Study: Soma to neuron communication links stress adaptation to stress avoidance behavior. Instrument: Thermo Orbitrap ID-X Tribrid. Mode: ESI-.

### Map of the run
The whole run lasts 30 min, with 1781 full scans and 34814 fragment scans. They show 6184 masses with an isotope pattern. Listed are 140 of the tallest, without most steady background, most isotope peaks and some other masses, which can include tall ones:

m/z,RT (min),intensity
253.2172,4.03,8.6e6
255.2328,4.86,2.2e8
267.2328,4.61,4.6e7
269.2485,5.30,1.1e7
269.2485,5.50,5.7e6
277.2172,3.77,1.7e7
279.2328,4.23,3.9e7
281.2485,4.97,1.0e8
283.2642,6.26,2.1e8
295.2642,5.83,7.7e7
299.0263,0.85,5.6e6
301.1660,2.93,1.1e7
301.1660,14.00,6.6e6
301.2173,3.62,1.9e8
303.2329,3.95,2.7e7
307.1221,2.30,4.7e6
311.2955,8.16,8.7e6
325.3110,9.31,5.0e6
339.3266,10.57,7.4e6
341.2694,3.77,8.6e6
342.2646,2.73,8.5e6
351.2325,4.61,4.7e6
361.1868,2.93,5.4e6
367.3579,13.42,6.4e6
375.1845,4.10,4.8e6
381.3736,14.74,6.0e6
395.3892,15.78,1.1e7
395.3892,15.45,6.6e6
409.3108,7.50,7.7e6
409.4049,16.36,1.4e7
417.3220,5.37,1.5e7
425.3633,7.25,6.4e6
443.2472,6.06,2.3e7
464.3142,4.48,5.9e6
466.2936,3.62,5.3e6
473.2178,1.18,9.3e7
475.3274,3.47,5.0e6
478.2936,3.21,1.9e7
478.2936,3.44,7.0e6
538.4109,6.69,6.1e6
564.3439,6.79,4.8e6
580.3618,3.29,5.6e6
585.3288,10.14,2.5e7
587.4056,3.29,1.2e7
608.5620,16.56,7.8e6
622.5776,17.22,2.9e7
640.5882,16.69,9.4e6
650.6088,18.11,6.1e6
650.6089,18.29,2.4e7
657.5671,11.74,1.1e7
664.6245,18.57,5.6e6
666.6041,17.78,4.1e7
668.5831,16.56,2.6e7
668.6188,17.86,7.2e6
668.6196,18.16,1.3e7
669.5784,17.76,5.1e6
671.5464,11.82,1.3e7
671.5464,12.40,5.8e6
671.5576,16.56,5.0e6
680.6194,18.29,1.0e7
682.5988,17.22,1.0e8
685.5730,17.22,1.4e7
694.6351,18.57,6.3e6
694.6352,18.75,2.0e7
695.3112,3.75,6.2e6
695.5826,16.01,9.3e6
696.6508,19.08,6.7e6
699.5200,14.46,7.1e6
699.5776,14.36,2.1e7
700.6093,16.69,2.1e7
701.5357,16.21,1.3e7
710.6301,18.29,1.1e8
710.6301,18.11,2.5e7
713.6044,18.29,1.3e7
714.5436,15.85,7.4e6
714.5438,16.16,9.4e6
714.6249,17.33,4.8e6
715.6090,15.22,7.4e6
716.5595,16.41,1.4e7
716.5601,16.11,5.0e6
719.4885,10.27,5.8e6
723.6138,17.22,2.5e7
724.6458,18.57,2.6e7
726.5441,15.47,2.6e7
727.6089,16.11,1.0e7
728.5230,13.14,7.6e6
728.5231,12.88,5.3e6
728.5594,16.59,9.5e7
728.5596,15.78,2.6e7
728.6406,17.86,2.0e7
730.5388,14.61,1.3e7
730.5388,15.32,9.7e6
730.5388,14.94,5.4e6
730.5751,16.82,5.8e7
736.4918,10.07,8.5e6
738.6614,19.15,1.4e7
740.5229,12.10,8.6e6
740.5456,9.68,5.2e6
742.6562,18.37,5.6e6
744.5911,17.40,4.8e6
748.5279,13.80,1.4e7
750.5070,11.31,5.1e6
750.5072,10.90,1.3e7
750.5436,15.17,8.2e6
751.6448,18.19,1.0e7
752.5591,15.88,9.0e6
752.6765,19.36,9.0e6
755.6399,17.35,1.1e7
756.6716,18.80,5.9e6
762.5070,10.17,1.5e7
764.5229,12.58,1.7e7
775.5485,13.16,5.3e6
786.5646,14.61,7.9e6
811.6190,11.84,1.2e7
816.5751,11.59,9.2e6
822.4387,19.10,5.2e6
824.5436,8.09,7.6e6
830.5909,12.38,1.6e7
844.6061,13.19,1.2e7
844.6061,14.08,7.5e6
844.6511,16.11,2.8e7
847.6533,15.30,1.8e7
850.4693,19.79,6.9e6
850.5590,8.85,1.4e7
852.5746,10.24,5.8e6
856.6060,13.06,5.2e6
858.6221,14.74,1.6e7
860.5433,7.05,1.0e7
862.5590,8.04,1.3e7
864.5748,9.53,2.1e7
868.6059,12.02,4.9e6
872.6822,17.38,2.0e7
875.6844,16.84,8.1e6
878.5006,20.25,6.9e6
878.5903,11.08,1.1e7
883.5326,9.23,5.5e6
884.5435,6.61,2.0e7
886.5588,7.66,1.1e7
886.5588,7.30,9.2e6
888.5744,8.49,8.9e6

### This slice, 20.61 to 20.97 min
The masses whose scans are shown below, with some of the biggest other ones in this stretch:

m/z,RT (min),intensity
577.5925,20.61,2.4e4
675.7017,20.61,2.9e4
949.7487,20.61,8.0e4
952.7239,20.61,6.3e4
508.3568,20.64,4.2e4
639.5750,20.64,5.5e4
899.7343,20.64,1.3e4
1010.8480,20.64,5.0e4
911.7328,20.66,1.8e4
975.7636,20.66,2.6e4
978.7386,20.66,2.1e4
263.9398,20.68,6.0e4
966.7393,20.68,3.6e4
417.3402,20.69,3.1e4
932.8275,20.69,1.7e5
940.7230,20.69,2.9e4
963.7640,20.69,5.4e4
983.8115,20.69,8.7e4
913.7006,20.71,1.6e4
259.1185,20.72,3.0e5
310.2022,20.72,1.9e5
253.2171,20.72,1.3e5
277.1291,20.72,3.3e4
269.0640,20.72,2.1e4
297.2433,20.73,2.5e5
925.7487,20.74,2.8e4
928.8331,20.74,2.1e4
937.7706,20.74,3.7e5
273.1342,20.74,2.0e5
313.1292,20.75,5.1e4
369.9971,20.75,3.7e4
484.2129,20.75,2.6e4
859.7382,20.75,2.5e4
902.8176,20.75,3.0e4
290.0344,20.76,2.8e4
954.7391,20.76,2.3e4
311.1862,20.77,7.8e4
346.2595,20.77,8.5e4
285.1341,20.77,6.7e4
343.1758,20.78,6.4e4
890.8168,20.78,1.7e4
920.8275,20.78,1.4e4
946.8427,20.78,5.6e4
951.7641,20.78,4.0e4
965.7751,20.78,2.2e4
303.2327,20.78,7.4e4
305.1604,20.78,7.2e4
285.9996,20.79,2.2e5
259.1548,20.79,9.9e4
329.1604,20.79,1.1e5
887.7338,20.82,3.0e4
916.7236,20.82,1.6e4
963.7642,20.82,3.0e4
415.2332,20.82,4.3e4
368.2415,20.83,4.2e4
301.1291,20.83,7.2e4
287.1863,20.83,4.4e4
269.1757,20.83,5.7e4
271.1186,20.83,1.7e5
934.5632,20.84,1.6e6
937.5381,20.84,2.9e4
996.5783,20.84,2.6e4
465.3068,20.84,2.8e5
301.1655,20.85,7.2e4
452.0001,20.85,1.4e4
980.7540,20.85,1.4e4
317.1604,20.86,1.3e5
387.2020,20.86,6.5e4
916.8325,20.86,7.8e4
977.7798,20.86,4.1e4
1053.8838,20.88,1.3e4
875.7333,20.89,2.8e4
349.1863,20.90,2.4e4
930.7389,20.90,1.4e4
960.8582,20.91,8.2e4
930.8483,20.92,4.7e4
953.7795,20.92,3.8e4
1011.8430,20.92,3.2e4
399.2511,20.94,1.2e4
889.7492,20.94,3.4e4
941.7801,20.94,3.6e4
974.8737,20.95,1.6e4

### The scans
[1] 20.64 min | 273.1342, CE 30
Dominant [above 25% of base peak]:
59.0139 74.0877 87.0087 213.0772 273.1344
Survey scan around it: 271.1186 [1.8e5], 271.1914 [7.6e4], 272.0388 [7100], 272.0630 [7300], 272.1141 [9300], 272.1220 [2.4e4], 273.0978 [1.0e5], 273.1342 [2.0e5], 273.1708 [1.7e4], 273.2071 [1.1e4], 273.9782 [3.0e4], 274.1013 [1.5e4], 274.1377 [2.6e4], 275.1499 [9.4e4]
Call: Ion formula C13H21O6-; adduct and structure open.

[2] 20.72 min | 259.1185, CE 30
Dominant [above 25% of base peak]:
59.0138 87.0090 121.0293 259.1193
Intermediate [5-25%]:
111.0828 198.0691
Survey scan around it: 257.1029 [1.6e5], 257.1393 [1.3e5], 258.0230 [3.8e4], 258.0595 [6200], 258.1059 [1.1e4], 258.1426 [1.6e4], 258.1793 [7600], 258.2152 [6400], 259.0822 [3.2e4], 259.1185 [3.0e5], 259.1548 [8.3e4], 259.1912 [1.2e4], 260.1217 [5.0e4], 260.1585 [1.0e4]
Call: Ion formula C12H19O6-; adduct and structure open.

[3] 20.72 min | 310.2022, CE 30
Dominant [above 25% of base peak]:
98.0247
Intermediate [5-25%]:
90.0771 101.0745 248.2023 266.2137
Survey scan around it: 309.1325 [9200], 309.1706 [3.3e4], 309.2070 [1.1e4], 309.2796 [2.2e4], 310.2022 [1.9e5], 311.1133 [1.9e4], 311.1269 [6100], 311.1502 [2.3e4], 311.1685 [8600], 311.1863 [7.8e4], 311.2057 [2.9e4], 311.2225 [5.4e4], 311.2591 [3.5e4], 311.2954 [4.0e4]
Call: Losses from the precursor: CO2 to 266.2137. Ion formula probably C17H28NO4-.

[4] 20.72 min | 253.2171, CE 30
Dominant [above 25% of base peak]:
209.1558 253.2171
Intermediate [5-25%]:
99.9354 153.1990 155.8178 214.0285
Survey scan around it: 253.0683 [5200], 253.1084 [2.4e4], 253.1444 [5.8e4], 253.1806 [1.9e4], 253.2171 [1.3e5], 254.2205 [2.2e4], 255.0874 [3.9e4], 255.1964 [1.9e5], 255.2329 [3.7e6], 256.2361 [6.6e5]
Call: Ion formula C16H29O2-; adduct and structure open. A better scan would help confirm this.

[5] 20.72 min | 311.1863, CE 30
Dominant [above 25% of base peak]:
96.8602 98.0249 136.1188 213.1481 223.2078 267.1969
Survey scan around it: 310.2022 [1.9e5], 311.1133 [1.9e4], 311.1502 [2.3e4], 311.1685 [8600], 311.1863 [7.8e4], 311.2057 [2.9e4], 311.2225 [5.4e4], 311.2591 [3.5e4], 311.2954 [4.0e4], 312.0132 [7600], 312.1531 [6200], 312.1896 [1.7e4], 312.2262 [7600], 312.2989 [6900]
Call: Losses from the precursor: CO2 to 267.1969. Ion formula probably C17H27O5-. A better scan would help confirm this. The spectrum may be mixed.

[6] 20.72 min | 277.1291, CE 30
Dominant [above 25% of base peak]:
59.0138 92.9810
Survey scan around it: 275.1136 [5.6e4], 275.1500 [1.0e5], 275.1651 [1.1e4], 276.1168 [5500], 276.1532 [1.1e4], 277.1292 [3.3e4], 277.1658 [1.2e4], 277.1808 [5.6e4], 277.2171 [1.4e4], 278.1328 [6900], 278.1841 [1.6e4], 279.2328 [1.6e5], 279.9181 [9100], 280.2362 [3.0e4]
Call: Ion formula C12H21O7-; adduct and structure open. This ion alone may not settle the call.

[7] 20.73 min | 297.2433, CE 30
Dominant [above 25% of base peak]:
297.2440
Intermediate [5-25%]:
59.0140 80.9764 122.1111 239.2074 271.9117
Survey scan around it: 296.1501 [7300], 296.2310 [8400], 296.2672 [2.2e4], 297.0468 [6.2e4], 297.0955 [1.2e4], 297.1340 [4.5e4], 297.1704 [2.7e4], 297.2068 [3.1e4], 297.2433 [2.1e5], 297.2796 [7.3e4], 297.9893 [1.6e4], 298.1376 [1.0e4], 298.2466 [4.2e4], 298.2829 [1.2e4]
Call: Ion formula C18H33O3-; adduct and structure open. The spectrum may be mixed.

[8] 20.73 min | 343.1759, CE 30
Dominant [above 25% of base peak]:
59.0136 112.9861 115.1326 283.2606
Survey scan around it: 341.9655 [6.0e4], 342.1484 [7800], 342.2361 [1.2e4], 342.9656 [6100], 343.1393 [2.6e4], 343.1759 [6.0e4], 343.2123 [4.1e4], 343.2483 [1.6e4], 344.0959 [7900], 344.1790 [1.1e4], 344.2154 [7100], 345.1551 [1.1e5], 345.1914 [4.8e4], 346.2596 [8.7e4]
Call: Ion formula C17H27O7-; adduct and structure open. Much of the strong signal is not assigned to this ion. The spectrum may be mixed.

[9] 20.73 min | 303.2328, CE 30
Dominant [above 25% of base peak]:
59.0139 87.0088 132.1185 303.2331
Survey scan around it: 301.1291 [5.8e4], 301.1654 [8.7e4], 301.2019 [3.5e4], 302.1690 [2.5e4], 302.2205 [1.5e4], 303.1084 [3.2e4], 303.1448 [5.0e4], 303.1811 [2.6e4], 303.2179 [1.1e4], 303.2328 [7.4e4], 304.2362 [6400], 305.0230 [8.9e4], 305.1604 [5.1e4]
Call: Ion formula C20H31O2-; adduct and structure open. A better scan would help confirm this. The spectrum may be mixed.

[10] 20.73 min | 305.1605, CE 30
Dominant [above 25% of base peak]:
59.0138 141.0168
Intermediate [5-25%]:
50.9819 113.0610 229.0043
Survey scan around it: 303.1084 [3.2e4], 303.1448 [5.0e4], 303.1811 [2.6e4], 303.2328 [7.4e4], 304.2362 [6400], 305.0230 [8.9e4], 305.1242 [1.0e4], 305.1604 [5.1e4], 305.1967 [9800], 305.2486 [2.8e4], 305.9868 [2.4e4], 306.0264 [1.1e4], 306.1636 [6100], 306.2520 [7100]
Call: Ion formula probably C14H25O7-. A better scan would help confirm this. Much of the strong signal is not assigned to this ion. The spectrum may be mixed.

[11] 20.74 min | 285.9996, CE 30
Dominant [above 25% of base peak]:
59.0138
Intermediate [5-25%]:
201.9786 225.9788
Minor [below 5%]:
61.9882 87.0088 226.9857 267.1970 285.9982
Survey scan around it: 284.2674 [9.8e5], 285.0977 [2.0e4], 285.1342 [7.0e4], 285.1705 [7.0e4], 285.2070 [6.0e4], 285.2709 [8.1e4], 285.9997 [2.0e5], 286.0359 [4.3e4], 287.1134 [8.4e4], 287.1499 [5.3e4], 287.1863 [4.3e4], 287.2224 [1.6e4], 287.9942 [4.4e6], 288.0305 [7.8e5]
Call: Tentative formulas, best first: C5H10N3O7P2- 0.45; C6H10ClN3O6P- 0.23; C7H10Cl2N3O5- 0.12. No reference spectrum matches. The spectrum may be mixed.

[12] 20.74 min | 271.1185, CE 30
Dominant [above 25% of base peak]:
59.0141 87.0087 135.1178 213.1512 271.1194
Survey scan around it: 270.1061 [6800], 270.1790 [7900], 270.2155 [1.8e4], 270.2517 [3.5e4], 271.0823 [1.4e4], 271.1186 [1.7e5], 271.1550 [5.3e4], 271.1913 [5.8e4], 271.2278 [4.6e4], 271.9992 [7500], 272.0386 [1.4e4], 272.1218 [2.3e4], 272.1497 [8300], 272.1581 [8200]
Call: Ion formula C13H19O6-; adduct and structure open.

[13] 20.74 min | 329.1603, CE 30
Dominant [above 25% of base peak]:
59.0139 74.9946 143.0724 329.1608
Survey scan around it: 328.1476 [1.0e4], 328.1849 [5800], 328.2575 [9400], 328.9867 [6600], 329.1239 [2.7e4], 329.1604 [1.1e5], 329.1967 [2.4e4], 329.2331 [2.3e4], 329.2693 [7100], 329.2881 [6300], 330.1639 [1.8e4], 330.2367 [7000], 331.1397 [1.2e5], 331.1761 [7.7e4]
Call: Ion formula probably C16H25O7-.

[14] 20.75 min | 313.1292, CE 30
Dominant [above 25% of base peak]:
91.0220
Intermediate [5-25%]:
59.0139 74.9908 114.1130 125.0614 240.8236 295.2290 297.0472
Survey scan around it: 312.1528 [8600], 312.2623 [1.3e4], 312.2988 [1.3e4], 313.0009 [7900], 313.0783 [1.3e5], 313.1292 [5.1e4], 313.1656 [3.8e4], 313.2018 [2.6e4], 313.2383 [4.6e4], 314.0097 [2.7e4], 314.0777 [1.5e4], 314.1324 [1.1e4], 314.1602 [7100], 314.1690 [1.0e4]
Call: Ion formula probably C15H21O7-. This ion alone may not settle the call. Much of the strong signal is not assigned to this ion. The spectrum may be mixed.

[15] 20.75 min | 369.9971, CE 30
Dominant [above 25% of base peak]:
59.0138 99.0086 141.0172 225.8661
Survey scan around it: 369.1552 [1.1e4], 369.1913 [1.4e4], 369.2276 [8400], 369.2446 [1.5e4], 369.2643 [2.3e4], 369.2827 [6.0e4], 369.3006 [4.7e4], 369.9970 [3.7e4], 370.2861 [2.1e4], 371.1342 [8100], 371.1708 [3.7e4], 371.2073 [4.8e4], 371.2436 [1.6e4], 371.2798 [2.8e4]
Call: Tentatively Batabulin, COc1ccc(NS(=O)(=O)c2c(F)c(F)c(F)c(F)c2F)cc1F or a related isomer (C13H7F6NO3S, [M-H]-). The spectrum may be mixed.
Chance of each structure for C13H7F6NO3S [M-H]-: Batabulin, COc1ccc(NS(=O)(=O)c2c(F)c(F)c(F)c(F)c2F)cc1F, p=32%; something else, p=68%

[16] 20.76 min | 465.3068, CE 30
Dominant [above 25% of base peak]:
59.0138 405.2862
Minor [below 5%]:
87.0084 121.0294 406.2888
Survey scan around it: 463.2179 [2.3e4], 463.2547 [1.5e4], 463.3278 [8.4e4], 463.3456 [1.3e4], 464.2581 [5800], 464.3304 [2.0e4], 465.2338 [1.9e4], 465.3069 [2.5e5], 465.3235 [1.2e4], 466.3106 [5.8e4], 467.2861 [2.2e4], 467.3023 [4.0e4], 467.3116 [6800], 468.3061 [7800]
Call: Fragments: 405.2862 C21H41O7-, 59.0138 C2H3O2-. Formula only (level 4): ion C23H45O9-; adduct uncertain.

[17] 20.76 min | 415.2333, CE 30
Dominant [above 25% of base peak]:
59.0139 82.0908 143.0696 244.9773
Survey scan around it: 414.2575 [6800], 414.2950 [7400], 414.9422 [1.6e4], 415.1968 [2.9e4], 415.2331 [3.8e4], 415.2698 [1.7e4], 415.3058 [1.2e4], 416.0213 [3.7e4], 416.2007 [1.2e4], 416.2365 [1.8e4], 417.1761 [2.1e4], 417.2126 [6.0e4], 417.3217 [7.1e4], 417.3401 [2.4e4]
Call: Ion formula probably C21H35O8-. The spectrum may be mixed.

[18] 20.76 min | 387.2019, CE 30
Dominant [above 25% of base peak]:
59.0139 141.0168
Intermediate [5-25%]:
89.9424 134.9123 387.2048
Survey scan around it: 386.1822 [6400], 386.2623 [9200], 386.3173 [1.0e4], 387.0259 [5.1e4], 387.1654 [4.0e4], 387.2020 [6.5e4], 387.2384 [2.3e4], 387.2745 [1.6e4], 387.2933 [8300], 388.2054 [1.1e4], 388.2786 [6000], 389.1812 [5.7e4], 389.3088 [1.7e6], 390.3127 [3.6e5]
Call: Ion formula probably C19H31O8-. This ion alone may not settle the call. Much of the strong signal is not assigned to this ion. The spectrum may be mixed.

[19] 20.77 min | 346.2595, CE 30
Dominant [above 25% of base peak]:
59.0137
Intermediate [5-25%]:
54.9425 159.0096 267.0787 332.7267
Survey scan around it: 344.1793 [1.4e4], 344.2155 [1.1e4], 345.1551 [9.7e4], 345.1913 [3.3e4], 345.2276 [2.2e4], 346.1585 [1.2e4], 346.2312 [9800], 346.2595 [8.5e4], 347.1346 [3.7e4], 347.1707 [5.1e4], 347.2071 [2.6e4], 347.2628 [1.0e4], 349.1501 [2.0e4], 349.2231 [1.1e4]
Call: Ion formula C18H36NO5-; adduct and structure open.

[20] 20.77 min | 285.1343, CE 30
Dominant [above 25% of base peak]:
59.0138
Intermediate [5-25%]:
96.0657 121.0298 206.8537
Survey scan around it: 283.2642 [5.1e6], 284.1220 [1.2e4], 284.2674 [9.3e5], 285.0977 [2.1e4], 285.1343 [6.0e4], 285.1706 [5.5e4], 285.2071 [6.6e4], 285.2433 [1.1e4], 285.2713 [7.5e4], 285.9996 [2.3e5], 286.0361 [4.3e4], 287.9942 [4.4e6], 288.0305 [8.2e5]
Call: Ion formula probably C14H21O6-. The spectrum may be mixed.

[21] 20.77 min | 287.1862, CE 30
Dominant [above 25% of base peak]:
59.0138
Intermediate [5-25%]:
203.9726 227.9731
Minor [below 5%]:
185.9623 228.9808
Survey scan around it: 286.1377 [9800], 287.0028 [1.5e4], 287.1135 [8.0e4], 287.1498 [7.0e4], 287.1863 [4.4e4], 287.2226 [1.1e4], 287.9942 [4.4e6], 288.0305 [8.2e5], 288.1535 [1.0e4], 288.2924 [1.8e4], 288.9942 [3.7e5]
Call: Ion formula probably C15H27O5-. This ion alone may not settle the call. The spectrum may be mixed.

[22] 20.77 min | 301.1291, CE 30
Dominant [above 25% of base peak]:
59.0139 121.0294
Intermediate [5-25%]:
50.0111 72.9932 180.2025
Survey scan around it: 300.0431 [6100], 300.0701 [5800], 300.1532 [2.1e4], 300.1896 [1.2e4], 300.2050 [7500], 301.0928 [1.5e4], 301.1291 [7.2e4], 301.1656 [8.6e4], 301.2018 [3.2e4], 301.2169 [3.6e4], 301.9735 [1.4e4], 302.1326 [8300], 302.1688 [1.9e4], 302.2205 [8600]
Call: Ion formula C14H21O7-; adduct and structure open. A better scan would help confirm this. The spectrum may be mixed.

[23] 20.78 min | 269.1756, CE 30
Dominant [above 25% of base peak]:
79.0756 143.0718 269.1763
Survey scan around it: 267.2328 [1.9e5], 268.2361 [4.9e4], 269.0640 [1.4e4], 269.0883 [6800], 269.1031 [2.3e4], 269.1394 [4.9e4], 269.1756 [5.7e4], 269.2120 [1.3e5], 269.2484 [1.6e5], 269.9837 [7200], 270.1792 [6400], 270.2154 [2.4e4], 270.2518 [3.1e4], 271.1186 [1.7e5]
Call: Likely formula C15H26O4 ([M-H]-, ion C15H25O4-). A better scan would help confirm this. The spectrum may be mixed.

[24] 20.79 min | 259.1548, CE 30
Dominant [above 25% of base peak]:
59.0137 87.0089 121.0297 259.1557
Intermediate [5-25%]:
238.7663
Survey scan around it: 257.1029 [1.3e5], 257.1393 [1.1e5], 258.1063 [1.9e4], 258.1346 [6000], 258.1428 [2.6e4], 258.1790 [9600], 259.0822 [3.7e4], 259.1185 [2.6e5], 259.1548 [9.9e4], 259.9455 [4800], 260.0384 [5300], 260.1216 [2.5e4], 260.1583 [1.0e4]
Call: Ion formula C13H23O5-; adduct and structure open.

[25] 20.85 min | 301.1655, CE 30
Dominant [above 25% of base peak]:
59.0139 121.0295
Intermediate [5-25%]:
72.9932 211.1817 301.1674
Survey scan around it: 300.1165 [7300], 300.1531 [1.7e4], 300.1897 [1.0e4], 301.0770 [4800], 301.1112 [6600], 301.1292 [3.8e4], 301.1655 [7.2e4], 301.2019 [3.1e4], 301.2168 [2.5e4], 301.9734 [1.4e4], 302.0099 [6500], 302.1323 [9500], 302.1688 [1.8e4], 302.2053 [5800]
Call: Ion formula C15H25O6-; adduct and structure open.

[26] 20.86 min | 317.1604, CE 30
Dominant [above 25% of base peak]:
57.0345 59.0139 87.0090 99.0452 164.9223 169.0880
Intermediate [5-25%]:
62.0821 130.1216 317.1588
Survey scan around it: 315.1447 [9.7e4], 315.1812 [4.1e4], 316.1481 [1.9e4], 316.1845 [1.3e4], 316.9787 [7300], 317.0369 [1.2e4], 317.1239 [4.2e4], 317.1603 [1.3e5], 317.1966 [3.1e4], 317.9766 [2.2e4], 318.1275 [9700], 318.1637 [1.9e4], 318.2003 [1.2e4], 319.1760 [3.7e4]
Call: Ion formula C15H25O7-; adduct and structure open.

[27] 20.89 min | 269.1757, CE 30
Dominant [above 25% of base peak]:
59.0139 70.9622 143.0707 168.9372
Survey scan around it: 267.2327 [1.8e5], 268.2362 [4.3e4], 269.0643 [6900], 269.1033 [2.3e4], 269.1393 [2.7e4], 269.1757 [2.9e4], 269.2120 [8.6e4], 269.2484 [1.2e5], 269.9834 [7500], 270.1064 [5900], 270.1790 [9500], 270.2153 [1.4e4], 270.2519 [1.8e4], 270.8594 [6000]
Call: Peaks explained: 143.0707 C7H11O3-, 59.0139 C2H3O2-. Ion formula C15H25O4-; adduct and structure open.

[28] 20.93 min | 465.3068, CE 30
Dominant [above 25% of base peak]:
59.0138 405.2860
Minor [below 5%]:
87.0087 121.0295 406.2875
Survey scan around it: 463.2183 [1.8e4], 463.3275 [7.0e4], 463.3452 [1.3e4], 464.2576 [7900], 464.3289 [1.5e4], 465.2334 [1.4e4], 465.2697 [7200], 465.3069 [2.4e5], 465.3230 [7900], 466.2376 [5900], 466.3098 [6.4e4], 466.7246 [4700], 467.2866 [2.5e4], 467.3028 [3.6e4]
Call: The ion is best explained as C23H45O9-.

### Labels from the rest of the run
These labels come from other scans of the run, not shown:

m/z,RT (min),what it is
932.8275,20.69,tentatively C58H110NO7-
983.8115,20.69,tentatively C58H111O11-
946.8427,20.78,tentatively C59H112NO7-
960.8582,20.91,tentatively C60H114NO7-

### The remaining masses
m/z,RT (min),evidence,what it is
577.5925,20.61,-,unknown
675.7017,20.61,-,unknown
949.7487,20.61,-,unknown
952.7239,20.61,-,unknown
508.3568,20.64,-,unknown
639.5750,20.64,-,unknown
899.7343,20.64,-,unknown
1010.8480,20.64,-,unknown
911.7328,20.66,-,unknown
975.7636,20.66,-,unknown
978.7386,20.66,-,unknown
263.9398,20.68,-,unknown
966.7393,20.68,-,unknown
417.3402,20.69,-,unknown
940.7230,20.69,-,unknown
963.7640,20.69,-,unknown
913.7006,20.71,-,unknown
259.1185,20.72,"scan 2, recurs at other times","C12H19O6- (perhaps background, or a peak's tail)"
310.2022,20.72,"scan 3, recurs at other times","tentatively C17H28NO4- (perhaps background, or a peak's tail)"
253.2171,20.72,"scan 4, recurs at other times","probably C16H29O2- (perhaps background, or a peak's tail)"
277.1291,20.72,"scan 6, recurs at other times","probably C12H21O7- (perhaps background, or a peak's tail)"
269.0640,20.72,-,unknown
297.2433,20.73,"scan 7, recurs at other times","probably C18H33O3- (the spectrum may be mixed) (perhaps background, or a peak's tail)"
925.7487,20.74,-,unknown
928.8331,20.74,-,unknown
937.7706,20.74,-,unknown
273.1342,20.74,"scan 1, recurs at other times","C13H21O6- (perhaps background, or a peak's tail)"
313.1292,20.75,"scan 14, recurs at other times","tentatively C15H21O7- (the spectrum may be mixed) (perhaps background, or a peak's tail)"
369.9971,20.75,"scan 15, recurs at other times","tentatively Batabulin or an isomer, C13H7F6NO3S [M-H]- (the spectrum may be mixed) (perhaps background, or a peak's tail)"
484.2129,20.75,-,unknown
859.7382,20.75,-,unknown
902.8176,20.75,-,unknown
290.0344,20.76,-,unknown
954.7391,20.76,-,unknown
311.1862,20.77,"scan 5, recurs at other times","tentatively C17H27O5- (the spectrum may be mixed) (perhaps background, or a peak's tail)"
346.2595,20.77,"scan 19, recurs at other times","C18H36NO5- (perhaps background, or a peak's tail)"
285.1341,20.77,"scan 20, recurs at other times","tentatively C14H21O6- (the spectrum may be mixed) (perhaps background, or a peak's tail)"
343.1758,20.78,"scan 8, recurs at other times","probably C17H27O7- (the spectrum may be mixed) (perhaps background, or a peak's tail)"
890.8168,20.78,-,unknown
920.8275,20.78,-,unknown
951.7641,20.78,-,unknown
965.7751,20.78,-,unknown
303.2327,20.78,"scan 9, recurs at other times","probably C20H31O2- (the spectrum may be mixed) (perhaps background, or a peak's tail)"
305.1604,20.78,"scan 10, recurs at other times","tentatively C14H25O7- (the spectrum may be mixed) (perhaps background, or a peak's tail)"
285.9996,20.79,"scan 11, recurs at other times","unknown (perhaps background, or a peak's tail)"
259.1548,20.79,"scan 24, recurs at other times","C13H23O5- (perhaps background, or a peak's tail)"
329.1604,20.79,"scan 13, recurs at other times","tentatively C16H25O7- (perhaps background, or a peak's tail)"
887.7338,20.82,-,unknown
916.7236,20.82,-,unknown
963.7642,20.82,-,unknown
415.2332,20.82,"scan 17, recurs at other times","tentatively C21H35O8- (the spectrum may be mixed) (perhaps background, or a peak's tail)"
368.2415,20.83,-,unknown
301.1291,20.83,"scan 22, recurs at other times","probably C14H21O7- (the spectrum may be mixed) (perhaps background, or a peak's tail)"
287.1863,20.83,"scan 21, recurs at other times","tentatively C15H27O5- (the spectrum may be mixed) (perhaps background, or a peak's tail)"
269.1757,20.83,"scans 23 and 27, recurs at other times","probably C15H26O4 [M-H]- (the spectrum may be mixed) (perhaps background, or a peak's tail)"
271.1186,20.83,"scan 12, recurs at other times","C13H19O6- (perhaps background, or a peak's tail)"
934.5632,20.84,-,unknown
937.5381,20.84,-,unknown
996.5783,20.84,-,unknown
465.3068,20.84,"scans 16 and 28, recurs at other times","C23H45O9- (perhaps background, or a peak's tail)"
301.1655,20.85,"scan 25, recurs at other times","C15H25O6- (perhaps background, or a peak's tail)"
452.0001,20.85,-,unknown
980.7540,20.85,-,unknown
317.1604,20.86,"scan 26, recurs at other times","C15H25O7- (perhaps background, or a peak's tail)"
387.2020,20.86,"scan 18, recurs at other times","tentatively C19H31O8- (the spectrum may be mixed) (perhaps background, or a peak's tail)"
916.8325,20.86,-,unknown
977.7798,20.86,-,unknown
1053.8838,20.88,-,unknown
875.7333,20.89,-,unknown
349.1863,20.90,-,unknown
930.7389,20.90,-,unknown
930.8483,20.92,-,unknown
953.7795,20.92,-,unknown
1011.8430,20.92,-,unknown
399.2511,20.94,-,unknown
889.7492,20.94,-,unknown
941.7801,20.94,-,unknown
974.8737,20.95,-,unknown